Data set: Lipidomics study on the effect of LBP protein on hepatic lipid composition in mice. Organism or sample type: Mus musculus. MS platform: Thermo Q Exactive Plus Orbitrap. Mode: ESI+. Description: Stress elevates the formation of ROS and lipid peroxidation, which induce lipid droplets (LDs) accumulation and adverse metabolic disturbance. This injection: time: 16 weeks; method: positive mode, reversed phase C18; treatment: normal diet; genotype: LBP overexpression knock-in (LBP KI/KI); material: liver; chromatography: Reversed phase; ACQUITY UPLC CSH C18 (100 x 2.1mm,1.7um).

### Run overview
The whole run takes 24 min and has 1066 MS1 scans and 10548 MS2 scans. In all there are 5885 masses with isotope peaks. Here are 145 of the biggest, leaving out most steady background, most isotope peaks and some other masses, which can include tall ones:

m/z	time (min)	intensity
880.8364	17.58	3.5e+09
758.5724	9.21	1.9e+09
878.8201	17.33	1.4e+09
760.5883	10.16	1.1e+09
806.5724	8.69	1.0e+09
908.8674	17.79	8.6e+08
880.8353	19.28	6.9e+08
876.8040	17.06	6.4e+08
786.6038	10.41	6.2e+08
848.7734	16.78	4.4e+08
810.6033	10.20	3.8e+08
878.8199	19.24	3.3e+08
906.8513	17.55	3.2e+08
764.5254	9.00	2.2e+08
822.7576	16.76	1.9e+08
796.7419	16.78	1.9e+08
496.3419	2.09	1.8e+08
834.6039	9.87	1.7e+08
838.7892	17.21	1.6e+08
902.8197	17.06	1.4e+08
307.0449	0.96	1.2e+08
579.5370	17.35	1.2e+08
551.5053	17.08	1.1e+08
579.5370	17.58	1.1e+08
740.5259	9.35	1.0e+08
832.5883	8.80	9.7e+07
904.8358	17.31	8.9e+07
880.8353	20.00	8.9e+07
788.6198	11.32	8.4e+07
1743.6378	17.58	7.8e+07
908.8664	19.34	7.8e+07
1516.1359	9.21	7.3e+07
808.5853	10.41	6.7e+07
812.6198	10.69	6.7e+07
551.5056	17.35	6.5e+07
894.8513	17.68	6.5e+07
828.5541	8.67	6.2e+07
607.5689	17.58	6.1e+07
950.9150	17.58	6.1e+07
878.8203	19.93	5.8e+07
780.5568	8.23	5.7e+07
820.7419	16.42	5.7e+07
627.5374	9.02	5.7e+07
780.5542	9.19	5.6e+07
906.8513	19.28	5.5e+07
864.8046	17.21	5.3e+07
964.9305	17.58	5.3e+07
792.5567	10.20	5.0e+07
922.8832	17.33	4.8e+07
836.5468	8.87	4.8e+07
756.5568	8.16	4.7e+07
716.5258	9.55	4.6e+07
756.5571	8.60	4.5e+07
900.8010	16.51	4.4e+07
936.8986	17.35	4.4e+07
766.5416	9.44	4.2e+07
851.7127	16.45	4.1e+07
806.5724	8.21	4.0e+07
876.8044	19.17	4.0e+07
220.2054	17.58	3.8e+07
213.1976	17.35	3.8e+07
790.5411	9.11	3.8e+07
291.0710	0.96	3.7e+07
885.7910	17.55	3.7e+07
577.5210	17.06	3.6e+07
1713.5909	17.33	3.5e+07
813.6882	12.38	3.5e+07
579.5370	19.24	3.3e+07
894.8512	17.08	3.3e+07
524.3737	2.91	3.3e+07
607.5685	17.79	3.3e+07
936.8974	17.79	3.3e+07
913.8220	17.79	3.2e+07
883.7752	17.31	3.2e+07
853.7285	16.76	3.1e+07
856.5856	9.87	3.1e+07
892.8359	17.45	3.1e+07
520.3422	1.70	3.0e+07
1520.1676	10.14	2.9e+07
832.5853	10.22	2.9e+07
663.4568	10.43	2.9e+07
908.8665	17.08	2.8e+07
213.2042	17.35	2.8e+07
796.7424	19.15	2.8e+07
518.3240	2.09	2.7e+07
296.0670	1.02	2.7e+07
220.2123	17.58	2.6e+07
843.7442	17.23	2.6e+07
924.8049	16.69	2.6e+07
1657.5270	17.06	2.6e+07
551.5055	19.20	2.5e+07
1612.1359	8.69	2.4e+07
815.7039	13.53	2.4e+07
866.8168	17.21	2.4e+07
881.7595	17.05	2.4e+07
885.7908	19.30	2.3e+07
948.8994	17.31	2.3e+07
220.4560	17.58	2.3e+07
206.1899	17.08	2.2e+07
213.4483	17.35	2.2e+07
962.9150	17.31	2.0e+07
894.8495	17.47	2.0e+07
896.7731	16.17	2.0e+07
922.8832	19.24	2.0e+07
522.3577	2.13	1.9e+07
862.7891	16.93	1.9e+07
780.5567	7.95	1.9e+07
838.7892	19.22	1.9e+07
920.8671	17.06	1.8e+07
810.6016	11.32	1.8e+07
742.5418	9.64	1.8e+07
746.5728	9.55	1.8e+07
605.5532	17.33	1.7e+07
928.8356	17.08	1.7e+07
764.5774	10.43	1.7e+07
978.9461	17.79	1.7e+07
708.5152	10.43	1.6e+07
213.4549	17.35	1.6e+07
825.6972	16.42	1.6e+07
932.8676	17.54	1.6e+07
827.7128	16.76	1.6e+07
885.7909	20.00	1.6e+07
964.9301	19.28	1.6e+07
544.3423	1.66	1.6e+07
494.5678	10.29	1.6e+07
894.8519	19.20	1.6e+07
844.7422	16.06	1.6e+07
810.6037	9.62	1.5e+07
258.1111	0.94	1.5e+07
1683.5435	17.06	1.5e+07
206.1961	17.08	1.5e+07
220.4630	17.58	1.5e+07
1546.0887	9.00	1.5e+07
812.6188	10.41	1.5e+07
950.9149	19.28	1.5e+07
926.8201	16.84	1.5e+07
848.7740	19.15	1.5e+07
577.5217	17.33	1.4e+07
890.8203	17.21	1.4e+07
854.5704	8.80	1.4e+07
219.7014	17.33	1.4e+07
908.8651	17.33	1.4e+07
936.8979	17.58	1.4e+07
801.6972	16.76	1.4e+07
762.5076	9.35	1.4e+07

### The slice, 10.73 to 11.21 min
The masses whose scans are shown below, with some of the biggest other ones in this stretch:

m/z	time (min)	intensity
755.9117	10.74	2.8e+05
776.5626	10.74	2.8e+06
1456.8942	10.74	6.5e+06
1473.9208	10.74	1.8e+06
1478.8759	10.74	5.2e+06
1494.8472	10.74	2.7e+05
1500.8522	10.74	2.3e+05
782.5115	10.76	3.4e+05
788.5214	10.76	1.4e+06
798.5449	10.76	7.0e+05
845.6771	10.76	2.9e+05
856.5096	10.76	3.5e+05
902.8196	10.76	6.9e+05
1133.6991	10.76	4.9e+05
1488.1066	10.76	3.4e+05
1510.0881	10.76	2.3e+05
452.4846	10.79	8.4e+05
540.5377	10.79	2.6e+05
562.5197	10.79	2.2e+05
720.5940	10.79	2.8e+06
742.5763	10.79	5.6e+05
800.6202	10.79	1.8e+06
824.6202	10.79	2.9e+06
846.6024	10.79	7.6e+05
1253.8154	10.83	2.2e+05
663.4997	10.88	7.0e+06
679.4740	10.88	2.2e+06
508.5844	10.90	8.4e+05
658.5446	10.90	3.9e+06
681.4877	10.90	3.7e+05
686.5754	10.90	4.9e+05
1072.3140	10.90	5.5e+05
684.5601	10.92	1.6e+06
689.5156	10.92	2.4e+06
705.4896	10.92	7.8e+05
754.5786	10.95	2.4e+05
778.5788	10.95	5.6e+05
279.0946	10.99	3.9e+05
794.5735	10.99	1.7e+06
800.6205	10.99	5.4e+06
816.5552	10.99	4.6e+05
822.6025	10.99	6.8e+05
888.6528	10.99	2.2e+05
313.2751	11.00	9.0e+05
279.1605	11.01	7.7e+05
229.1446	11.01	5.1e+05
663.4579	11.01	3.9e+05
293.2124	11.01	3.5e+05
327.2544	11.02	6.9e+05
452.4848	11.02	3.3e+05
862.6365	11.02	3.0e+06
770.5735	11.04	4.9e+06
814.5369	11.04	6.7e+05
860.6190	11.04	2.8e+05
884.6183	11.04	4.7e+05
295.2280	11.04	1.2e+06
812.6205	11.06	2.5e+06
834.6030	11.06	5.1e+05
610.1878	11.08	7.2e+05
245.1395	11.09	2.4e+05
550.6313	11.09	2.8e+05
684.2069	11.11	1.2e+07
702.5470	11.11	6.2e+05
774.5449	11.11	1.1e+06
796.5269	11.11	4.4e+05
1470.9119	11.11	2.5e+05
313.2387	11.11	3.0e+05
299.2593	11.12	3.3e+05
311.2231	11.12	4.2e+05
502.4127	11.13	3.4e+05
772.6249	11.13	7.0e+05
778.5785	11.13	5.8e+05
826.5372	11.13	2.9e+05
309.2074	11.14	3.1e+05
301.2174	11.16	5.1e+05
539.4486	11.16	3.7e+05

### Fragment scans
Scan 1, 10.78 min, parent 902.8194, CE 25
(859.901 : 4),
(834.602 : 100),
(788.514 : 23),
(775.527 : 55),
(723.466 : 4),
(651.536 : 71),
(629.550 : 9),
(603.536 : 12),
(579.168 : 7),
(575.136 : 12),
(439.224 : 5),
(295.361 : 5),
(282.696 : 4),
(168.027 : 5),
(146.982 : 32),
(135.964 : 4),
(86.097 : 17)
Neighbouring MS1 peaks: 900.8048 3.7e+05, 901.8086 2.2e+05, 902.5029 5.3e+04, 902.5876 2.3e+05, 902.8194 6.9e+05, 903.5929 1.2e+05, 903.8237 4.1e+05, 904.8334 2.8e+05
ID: Composition C57H108NO6+; not identified further. This scan alone may not settle the call. Some main peaks are unassigned, so the spectrum may be mixed.

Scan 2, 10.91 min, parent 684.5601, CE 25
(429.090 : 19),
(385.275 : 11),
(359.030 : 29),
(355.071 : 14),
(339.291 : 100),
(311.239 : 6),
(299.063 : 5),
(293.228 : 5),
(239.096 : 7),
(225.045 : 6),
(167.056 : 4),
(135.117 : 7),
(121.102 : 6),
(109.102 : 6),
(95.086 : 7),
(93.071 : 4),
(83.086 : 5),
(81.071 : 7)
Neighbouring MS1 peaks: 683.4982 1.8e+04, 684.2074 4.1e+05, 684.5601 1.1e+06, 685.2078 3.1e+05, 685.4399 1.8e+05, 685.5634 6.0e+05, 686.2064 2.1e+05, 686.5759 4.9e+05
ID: Assigned product ions: 311.239 C22H31O+, 135.117 C10H15+, 121.102 C9H13+, 109.102 C8H13+, 95.086 C7H11+, 81.071 C6H9+. Lipid: DG 18:1_22:6 (C43H70O5, [M+NH4]+). Double-bond positions are not determined.

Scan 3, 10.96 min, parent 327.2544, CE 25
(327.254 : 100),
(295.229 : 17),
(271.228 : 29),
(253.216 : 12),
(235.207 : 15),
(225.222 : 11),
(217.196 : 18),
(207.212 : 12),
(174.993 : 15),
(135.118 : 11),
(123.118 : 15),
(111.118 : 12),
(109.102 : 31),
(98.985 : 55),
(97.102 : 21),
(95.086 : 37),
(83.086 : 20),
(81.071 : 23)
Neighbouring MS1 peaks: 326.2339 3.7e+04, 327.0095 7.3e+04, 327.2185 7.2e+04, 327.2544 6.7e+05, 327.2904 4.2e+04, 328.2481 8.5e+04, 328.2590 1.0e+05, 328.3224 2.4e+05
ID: Mass differences fit CH4O to 295.229. Composition C19H35O4+; not identified further. This scan alone may not settle the call. (p = 0.95)

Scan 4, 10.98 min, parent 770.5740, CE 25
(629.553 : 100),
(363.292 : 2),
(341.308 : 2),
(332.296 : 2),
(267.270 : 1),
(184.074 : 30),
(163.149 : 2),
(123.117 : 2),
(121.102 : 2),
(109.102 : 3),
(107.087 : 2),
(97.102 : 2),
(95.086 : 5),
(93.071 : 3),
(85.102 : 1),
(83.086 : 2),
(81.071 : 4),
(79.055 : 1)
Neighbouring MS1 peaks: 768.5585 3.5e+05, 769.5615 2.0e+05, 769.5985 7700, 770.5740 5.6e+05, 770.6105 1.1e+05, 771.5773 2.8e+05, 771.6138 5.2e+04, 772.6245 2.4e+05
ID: Composition C43H81NO8P+; not identified further.

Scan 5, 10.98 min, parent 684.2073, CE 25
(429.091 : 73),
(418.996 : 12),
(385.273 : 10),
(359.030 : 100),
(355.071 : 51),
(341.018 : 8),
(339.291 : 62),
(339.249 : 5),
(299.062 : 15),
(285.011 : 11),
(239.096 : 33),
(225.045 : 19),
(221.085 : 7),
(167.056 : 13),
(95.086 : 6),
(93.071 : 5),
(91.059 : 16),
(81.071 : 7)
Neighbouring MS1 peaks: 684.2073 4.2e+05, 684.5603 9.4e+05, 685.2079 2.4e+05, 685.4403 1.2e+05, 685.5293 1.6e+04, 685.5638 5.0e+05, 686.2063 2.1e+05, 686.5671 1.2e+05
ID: Likely siloxane background ion. (p = 0.95) The spectrum may be mixed.

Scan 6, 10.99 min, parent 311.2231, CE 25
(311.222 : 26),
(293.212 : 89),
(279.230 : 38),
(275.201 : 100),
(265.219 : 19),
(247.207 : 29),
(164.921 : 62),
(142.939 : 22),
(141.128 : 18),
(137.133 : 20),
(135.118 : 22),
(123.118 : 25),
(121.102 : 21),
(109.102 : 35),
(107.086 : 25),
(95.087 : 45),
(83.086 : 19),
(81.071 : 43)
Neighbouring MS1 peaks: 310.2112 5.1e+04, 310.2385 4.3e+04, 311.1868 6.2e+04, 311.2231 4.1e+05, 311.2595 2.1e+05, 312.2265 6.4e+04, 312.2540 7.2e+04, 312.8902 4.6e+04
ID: Mass differences fit CH2O2 to 265.219, CH2O2 + H2O to 247.207. Composition C18H31O4+; not identified further. (p = 1.00)

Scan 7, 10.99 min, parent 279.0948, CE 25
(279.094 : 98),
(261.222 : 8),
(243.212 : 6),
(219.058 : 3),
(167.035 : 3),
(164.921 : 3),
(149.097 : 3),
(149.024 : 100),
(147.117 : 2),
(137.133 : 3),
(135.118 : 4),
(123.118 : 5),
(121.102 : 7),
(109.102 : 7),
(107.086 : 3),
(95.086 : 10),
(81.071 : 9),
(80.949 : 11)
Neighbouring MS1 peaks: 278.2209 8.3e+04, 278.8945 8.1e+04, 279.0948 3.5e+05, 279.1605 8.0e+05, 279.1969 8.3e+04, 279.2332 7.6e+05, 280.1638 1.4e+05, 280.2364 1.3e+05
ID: Tentative composition C18H16OP+. This scan alone may not settle the call. The spectrum may be mixed.

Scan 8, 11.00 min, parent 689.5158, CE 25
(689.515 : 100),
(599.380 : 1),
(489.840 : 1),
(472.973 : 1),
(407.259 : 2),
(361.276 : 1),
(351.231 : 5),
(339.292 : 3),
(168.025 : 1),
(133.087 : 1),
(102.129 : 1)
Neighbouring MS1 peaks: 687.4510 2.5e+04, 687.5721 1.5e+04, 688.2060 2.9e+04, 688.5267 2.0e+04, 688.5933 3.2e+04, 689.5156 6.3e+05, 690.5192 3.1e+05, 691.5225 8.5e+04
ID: Elutes with scan 2, and the two masses fit one molecule, C43H70O5, as [M+NH4]+ there and [M+Na]+ here. So this ion is probably C43H70NaO5+.

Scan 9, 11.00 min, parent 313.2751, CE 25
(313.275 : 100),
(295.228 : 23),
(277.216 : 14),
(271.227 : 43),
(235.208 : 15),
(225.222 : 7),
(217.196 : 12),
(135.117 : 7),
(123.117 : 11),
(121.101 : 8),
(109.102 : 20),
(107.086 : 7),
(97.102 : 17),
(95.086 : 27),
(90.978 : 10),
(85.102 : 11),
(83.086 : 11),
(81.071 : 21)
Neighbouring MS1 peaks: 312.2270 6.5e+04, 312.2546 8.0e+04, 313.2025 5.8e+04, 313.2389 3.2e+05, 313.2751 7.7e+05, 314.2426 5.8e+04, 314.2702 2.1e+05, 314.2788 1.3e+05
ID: Composition C19H37O3+; not identified further. May be an in-source fragment. (p = 0.99)

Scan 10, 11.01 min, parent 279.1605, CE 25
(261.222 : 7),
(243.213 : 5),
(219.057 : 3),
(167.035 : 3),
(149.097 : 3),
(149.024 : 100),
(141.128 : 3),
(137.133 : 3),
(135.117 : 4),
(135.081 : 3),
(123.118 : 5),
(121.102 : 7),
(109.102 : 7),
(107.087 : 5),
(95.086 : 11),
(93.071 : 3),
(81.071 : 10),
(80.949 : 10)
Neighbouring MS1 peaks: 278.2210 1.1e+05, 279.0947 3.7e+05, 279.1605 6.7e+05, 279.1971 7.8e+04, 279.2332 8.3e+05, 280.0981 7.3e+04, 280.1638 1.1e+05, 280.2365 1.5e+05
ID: Likely formula C16H22O4 ([M+H]+, ion C16H23O4+). (p = 1.00) Likely class: Benzene and substituted derivatives. The spectrum may be mixed.

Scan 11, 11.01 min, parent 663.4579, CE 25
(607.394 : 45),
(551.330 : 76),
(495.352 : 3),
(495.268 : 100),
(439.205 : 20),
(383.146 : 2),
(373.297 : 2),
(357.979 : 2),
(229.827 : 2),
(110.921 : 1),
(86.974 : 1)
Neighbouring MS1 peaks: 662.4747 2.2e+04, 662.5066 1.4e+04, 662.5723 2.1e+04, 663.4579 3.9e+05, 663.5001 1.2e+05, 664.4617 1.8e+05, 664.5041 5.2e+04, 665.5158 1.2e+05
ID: [M+H]+ of C42H63O4P; best candidate, uncertain: Tris(2,4-di-tert-butylphenyl)phosphate, CC(C)(C)c1ccc(OP(=O)(Oc2ccc(C(C)(C)C)cc2C(C)(C)C)Oc2ccc(C(C)(C)C)cc2C(C)(C)C)c(C(C)(C)C)c1.

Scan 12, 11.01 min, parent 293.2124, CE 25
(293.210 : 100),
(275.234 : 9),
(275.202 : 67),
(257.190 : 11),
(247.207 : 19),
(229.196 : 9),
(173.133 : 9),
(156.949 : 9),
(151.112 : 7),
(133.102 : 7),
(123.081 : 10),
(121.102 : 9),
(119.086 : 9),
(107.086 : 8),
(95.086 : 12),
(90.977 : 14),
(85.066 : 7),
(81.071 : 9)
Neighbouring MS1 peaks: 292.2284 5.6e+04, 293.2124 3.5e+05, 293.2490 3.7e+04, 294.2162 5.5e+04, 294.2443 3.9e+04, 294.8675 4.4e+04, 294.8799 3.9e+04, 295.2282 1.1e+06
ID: Mass differences fit H2O to 275.202, CH2O2 to 247.207, CH2O2 + H2O to 229.196. Fragments with one fitting formula: 123.081 C8H11O+, 121.102 C9H13+, 119.086 C9H11+, 95.086 C7H11+, 81.071 C6H9+.

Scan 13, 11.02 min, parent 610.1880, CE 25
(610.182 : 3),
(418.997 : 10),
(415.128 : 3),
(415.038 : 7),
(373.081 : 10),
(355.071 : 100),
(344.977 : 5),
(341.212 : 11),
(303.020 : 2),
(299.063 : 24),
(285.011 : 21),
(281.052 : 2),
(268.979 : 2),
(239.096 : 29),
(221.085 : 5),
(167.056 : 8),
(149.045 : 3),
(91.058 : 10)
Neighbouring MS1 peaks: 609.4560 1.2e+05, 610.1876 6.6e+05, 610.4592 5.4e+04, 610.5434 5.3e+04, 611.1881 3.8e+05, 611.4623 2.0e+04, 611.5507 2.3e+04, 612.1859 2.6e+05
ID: Likely siloxane background ion. (p = 0.95)

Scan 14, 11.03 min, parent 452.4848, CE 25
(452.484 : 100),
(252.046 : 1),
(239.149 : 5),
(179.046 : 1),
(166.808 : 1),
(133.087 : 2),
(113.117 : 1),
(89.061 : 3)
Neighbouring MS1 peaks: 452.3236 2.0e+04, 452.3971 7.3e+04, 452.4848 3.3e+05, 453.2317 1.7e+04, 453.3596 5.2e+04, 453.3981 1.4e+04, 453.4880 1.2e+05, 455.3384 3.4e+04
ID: Fragments with one fitting formula: 133.087 C6H13O3+, 89.061 C4H9O2+.

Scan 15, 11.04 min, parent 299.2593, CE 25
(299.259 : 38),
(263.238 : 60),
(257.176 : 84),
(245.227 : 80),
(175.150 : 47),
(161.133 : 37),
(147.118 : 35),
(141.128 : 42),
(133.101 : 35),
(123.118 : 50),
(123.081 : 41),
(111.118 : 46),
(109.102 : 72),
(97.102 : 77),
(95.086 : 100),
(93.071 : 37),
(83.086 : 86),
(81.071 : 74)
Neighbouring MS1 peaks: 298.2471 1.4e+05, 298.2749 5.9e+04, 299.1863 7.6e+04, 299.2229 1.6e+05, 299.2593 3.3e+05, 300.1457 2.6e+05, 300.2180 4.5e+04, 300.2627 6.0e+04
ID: Mass differences fit 2 H2O to 263.238. Likely formula C18H34O3 ([M+H]+, ion C18H35O3+). (p = 0.77) The spectrum may be mixed.
Chance of each structure for C18H34O3 [M+H]+:
FA 18:1+1O, CCCCCCCCC1OC1CCCCCCCC(=O)O, p=0.11
10-Oxooctadecanoic acid, CCCCCCCCC(=O)CCCCCCCCC(=O)O, p=0.05
12-Oxooctadecanoic acid, CCCCCCC(=O)CCCCCCCCCCC(=O)O, p=0.04
something else, p=0.80

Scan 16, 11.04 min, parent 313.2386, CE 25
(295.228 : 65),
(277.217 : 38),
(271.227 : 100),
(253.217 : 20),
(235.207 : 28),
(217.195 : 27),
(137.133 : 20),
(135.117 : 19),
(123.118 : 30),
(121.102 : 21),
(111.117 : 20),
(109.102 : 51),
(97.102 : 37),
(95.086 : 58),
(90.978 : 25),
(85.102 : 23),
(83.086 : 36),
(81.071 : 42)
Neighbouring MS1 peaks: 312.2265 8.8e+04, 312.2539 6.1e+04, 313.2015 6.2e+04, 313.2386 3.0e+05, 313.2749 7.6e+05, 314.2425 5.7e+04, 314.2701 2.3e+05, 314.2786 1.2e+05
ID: Composition C18H33O4+; not identified further. (p = 0.98) The spectrum may be mixed.

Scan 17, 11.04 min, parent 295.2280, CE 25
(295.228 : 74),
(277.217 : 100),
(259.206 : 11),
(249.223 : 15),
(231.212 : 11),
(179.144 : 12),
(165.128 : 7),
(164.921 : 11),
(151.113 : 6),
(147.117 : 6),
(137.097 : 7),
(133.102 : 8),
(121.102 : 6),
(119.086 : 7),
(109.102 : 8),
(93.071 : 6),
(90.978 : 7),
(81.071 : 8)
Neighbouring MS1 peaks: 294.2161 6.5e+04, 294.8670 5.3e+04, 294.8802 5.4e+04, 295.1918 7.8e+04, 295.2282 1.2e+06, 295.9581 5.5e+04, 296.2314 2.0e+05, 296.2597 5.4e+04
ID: Mass differences fit CH2O2 to 249.223, CH2O2 + H2O to 231.212. Composition C18H31O3+; not identified further.

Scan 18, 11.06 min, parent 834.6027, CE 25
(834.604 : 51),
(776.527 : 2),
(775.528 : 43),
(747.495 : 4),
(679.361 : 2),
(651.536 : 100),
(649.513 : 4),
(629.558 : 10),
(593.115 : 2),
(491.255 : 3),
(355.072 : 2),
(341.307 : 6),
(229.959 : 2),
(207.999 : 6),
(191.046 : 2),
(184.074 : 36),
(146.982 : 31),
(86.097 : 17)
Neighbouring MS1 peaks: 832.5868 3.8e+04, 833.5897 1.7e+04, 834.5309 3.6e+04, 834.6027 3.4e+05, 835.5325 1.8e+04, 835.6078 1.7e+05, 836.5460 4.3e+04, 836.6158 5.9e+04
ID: Tentative composition C46H86NNaO8P+. (p = 0.59) Likely class: Glycerophospholipids.

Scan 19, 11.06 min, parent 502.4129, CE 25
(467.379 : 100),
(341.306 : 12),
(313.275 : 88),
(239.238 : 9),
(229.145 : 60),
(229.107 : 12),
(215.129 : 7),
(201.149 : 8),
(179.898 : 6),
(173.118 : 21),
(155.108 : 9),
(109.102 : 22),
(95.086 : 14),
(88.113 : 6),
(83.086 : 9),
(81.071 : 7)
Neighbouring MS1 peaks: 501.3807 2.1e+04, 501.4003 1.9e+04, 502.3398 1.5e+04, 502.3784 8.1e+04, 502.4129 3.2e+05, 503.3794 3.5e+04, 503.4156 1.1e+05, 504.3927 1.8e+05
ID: Fragments: 229.145 C12H21O4+, 109.102 C8H13+. Composition C28H56NO6+; not identified further.

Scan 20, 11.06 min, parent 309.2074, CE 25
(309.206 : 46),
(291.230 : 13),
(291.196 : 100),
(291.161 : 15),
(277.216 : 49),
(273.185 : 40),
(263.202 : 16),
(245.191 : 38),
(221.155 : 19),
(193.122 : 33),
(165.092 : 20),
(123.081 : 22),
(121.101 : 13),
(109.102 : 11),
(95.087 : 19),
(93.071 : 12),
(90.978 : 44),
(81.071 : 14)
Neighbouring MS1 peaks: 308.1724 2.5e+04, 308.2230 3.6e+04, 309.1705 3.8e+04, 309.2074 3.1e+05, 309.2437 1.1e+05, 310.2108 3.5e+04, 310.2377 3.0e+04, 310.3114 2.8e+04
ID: Mass differences fit CH2O2 to 263.202. Tentative composition C18H29O4+. This spectrum alone may not be enough to confirm it.

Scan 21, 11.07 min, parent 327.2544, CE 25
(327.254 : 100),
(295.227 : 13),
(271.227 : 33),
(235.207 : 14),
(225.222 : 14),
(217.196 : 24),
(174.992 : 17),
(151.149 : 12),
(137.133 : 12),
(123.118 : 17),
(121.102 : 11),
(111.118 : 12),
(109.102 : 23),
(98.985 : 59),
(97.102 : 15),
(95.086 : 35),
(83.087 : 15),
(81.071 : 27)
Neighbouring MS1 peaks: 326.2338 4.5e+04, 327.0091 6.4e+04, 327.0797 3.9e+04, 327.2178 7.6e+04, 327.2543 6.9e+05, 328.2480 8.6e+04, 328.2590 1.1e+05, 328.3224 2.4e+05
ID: Composition C19H35O4+; not identified further. This scan alone may not settle the call. (p = 0.95)

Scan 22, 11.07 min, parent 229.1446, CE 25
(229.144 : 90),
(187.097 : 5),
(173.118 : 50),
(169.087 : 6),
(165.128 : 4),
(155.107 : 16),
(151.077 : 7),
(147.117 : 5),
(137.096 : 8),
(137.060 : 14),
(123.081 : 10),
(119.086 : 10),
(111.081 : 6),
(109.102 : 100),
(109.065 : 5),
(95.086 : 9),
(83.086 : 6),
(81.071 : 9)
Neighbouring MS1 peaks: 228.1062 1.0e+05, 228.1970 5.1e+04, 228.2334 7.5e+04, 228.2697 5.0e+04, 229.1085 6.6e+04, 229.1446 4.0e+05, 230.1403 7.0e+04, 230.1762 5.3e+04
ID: Fragment formulas: 173.118 C9H17O3+, 109.102 C8H13+. Likely formula C12H20O4 ([M+H]+, ion C12H21O4+). (p = 0.76)

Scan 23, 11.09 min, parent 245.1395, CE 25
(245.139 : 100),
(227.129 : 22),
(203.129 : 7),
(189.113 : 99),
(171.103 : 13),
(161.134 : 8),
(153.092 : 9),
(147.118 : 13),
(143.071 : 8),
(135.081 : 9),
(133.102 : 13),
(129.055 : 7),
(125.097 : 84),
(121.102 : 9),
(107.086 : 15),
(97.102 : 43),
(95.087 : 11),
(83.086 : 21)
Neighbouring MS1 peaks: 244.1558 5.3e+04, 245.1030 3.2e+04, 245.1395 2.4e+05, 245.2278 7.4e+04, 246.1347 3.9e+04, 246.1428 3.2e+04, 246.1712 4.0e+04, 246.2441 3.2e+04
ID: Mass differences fit H2O to 227.129, C6H10O5 to 83.086. Fragments with one fitting formula: 171.103 C9H15O3+, 107.086 C8H11+, 97.102 C7H13+, 95.087 C7H11+, 83.086 C6H11+.

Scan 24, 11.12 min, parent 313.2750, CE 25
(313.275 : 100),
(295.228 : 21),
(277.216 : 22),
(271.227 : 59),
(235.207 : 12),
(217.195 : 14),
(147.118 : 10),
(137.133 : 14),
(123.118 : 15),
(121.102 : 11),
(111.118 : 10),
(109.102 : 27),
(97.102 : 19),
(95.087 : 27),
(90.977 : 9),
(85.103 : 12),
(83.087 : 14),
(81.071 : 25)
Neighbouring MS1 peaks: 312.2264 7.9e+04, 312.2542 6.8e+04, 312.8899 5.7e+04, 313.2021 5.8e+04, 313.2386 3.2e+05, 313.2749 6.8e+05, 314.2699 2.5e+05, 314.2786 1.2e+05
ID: Peaks explained: 109.102 C8H13+, 95.087 C7H11+. Composition C19H37O3+; not identified further. (p = 0.99)

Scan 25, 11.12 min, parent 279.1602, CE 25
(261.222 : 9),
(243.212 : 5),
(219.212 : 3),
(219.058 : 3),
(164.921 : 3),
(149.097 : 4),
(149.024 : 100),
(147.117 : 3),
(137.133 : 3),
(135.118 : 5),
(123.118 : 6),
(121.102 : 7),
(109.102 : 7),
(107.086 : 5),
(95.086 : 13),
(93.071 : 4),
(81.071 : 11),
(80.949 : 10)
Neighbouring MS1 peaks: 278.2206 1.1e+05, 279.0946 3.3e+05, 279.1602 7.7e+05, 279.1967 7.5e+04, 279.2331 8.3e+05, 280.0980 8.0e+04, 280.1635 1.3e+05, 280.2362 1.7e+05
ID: Likely formula C16H22O4 ([M+H]+, ion C16H23O4+). (p = 1.00) The spectrum may be mixed.
Chance of each structure for C16H22O4 [M+H]+:
Dibutyl phthalate, CCCCOC(=O)c1ccccc1C(=O)OCCCC, p=0.20
Di-tert-butyl phthalate, CC(C)(C)OC(=O)c1ccccc1C(=O)OC(C)(C)C, p=0.06
Diisobutyl phthalate, CC(C)COC(=O)c1ccccc1C(=O)OCC(C)C, p=0.05
di-sec-butyl phthalate, CCC(C)OC(=O)c1ccccc1C(=O)OC(C)CC, p=0.05
Octyl hydrogen phthalate, CCCCCCCCOC(=O)c1ccccc1C(=O)O, p=0.04
something else, p=0.60

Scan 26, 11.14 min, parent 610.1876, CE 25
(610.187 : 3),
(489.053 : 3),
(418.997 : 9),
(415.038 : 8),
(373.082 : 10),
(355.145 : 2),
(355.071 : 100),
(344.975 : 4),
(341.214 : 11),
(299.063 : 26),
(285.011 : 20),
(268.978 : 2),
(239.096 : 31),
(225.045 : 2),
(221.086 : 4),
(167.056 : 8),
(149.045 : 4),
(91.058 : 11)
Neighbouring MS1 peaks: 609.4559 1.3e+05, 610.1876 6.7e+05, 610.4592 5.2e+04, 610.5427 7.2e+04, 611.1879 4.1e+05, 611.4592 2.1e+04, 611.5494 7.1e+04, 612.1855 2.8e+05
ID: Likely siloxane background ion. (p = 0.95)

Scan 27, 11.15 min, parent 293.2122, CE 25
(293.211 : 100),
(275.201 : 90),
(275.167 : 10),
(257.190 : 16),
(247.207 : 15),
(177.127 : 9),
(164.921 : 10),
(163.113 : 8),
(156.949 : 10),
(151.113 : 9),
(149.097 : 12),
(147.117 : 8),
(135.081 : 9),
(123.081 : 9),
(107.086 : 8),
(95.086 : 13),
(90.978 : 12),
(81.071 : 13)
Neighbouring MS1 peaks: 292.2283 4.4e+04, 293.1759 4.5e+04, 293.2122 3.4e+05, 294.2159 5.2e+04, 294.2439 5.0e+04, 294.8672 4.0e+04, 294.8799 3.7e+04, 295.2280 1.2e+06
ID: Mass differences fit CH2O2 to 247.207. Fragments with one fitting formula: 151.113 C10H15O+, 149.097 C10H13O+, 123.081 C8H11O+, 95.086 C7H11+, 81.071 C6H9+.

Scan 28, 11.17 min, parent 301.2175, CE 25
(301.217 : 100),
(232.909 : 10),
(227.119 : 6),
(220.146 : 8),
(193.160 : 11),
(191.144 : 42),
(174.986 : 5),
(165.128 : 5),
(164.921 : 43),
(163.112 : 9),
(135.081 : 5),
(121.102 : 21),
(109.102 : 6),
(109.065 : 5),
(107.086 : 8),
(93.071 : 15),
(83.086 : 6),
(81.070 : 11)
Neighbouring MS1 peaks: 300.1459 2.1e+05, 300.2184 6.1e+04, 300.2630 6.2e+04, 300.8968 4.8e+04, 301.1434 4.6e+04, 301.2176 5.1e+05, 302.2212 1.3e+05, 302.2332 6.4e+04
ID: Assigned product ions: 193.160 C13H21O+, 121.102 C9H13+, 93.071 C7H9+. Composition C20H29O2+; not identified further.

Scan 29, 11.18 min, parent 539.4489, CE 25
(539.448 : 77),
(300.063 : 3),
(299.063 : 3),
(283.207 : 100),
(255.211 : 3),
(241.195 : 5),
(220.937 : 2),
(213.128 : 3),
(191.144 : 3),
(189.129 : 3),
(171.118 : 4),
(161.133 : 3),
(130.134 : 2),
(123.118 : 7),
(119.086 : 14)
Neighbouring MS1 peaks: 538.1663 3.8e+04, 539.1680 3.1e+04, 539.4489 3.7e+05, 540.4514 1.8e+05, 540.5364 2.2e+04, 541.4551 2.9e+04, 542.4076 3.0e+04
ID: Assigned product ions: 123.118 C9H15+, 119.086 C9H11+. Tentative composition C36H59O3+.

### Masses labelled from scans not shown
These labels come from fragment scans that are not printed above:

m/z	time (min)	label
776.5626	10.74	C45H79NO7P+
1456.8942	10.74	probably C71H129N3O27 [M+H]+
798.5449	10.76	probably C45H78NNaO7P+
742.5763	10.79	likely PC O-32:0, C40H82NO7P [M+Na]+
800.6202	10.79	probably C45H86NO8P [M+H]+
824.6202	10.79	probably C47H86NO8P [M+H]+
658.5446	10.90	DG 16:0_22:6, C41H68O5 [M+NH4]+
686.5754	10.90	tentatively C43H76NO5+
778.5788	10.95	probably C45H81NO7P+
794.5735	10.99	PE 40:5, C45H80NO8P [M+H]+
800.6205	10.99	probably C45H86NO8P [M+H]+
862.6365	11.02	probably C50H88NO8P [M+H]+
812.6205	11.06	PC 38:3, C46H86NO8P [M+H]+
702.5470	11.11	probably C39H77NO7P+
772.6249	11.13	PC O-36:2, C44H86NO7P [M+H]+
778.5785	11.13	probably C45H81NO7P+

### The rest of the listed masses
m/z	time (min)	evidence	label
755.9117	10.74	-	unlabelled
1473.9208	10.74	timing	probably [M+NH4]+ of the molecule that gives 1456.8942 (C71H129N3O27)
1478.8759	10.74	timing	probably [M+Na]+ of the molecule that gives 1456.8942 (C71H129N3O27)
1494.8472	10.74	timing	probably [M+K]+ of the molecule that gives 1456.8942 (C71H129N3O27)
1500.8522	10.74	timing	probably [M+2Na-H]+ of the molecule that gives 1456.8942 (C71H129N3O27)
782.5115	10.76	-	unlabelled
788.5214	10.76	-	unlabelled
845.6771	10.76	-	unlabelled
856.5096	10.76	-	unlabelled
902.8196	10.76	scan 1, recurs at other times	probably C57H108NO6+ (the spectrum may be mixed) (perhaps background, or a peak's tail)
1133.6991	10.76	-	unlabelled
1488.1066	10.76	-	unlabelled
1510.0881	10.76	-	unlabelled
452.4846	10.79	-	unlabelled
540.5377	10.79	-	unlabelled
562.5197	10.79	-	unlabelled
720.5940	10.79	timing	probably [M+H]+ of the molecule that gives 742.5763 (likely PC O-32:0)
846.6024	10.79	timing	probably [M+Na]+ of the molecule that gives 824.6202 (C47H86NO8P)
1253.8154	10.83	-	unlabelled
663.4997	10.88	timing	probably [M+Na]+ of the molecule that gives 658.5446 (DG 16:0_22:6)
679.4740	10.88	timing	probably [M+K]+ of the molecule that gives 658.5446 (DG 16:0_22:6)
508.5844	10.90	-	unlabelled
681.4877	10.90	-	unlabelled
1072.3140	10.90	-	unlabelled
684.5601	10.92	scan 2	DG 18:1_22:6, C43H70O5 [M+NH4]+
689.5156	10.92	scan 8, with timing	probably [M+Na]+ of the molecule that gives 684.5601 (DG 18:1_22:6)
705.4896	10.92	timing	probably [M+K]+ of the molecule that gives 684.5601 (DG 18:1_22:6)
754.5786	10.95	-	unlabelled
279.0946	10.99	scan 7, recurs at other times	tentatively C18H16OP+ (the spectrum may be mixed) (perhaps background, or a peak's tail)
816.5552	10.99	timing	probably [M+Na]+ of the molecule that gives 794.5735 (PE 40:5)
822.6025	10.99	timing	probably [M+Na]+ of the molecule that gives 800.6205 (C45H86NO8P)
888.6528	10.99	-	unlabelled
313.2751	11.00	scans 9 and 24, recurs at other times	C19H37O3+ (perhaps background, or a peak's tail)
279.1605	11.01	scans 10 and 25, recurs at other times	probably C16H22O4 [M+H]+ (the spectrum may be mixed) (perhaps background, or a peak's tail)
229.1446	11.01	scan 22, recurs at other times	probably C12H20O4 [M+H]+ (perhaps background, or a peak's tail)
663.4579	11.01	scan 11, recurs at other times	tentatively Tris(2,4-di-tert-butylphenyl)phosphate, C42H63O4P [M+H]+, usually a lab contaminant (perhaps background, or a peak's tail)
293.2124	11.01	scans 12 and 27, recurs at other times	unlabelled (perhaps background, or a peak's tail)
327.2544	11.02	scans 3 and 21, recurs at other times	probably C19H35O4+ (perhaps background, or a peak's tail)
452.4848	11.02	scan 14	unlabelled
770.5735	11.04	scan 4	probably C43H81NO8P+
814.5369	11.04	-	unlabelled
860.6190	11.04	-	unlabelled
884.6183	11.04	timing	probably [M+Na]+ of the molecule that gives 862.6365 (C50H88NO8P)
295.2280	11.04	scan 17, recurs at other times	probably C18H31O3+ (perhaps background, or a peak's tail)
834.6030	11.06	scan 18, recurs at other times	tentatively C46H86NNaO8P+ (perhaps background, or a peak's tail)
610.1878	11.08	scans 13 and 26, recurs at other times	probably a siloxane background ion (perhaps background, or a peak's tail)
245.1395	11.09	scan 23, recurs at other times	unlabelled (perhaps background, or a peak's tail)
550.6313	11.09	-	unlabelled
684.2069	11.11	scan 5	probably a siloxane background ion
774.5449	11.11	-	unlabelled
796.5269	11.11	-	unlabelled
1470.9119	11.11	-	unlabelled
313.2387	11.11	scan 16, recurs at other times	C18H33O4+ (the spectrum may be mixed) (perhaps background, or a peak's tail)
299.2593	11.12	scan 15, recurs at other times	probably C18H34O3 [M+H]+ (the spectrum may be mixed) (perhaps background, or a peak's tail)
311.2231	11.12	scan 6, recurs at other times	C18H31O4+ (perhaps background, or a peak's tail)
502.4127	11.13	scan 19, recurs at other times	probably C28H56NO6+ (perhaps background, or a peak's tail)
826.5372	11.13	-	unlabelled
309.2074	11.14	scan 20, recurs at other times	tentatively C18H29O4+ (perhaps background, or a peak's tail)
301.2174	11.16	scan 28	probably C20H29O2+
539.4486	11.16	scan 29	tentatively C36H59O3+

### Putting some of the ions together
- At 10.74 min, 5 masses probably come from one molecule, C71H129N3O27: 1456.8942 [M+H]+, 1478.8759 [M+Na]+, 1473.9208 [M+NH4]+, 1494.8472 [M+K]+ and 1500.8522 [M+2Na-H]+.
- At 10.79 min, 2 masses probably come from one molecule, likely PC O-32:0 (C40H82NO7P): 742.5763 [M+Na]+ and 720.5940 [M+H]+.
- At 10.79 min, 2 masses probably come from one molecule, C47H86NO8P: 824.6202 [M+H]+ and 846.6024 [M+Na]+.
- At 10.90 min, 3 masses probably come from one molecule, DG 16:0_22:6 (C41H68O5): 658.5446 [M+NH4]+, 663.4997 [M+Na]+ and 679.4740 [M+K]+.
- At 10.92 min, 3 masses probably come from one molecule, DG 18:1_22:6 (C43H70O5): 684.5601 [M+NH4]+, 689.5156 [M+Na]+ and 705.4896 [M+K]+.
- At 10.99 min, 2 masses probably come from one molecule, PE 40:5 (C45H80NO8P): 794.5735 [M+H]+ and 816.5552 [M+Na]+.
- At 10.99 min, 2 masses probably come from one molecule, C45H86NO8P: 800.6205 [M+H]+ and 822.6025 [M+Na]+.
- At 11.02 min, 2 masses probably come from one molecule, C50H88NO8P: 862.6365 [M+H]+ and 884.6183 [M+Na]+.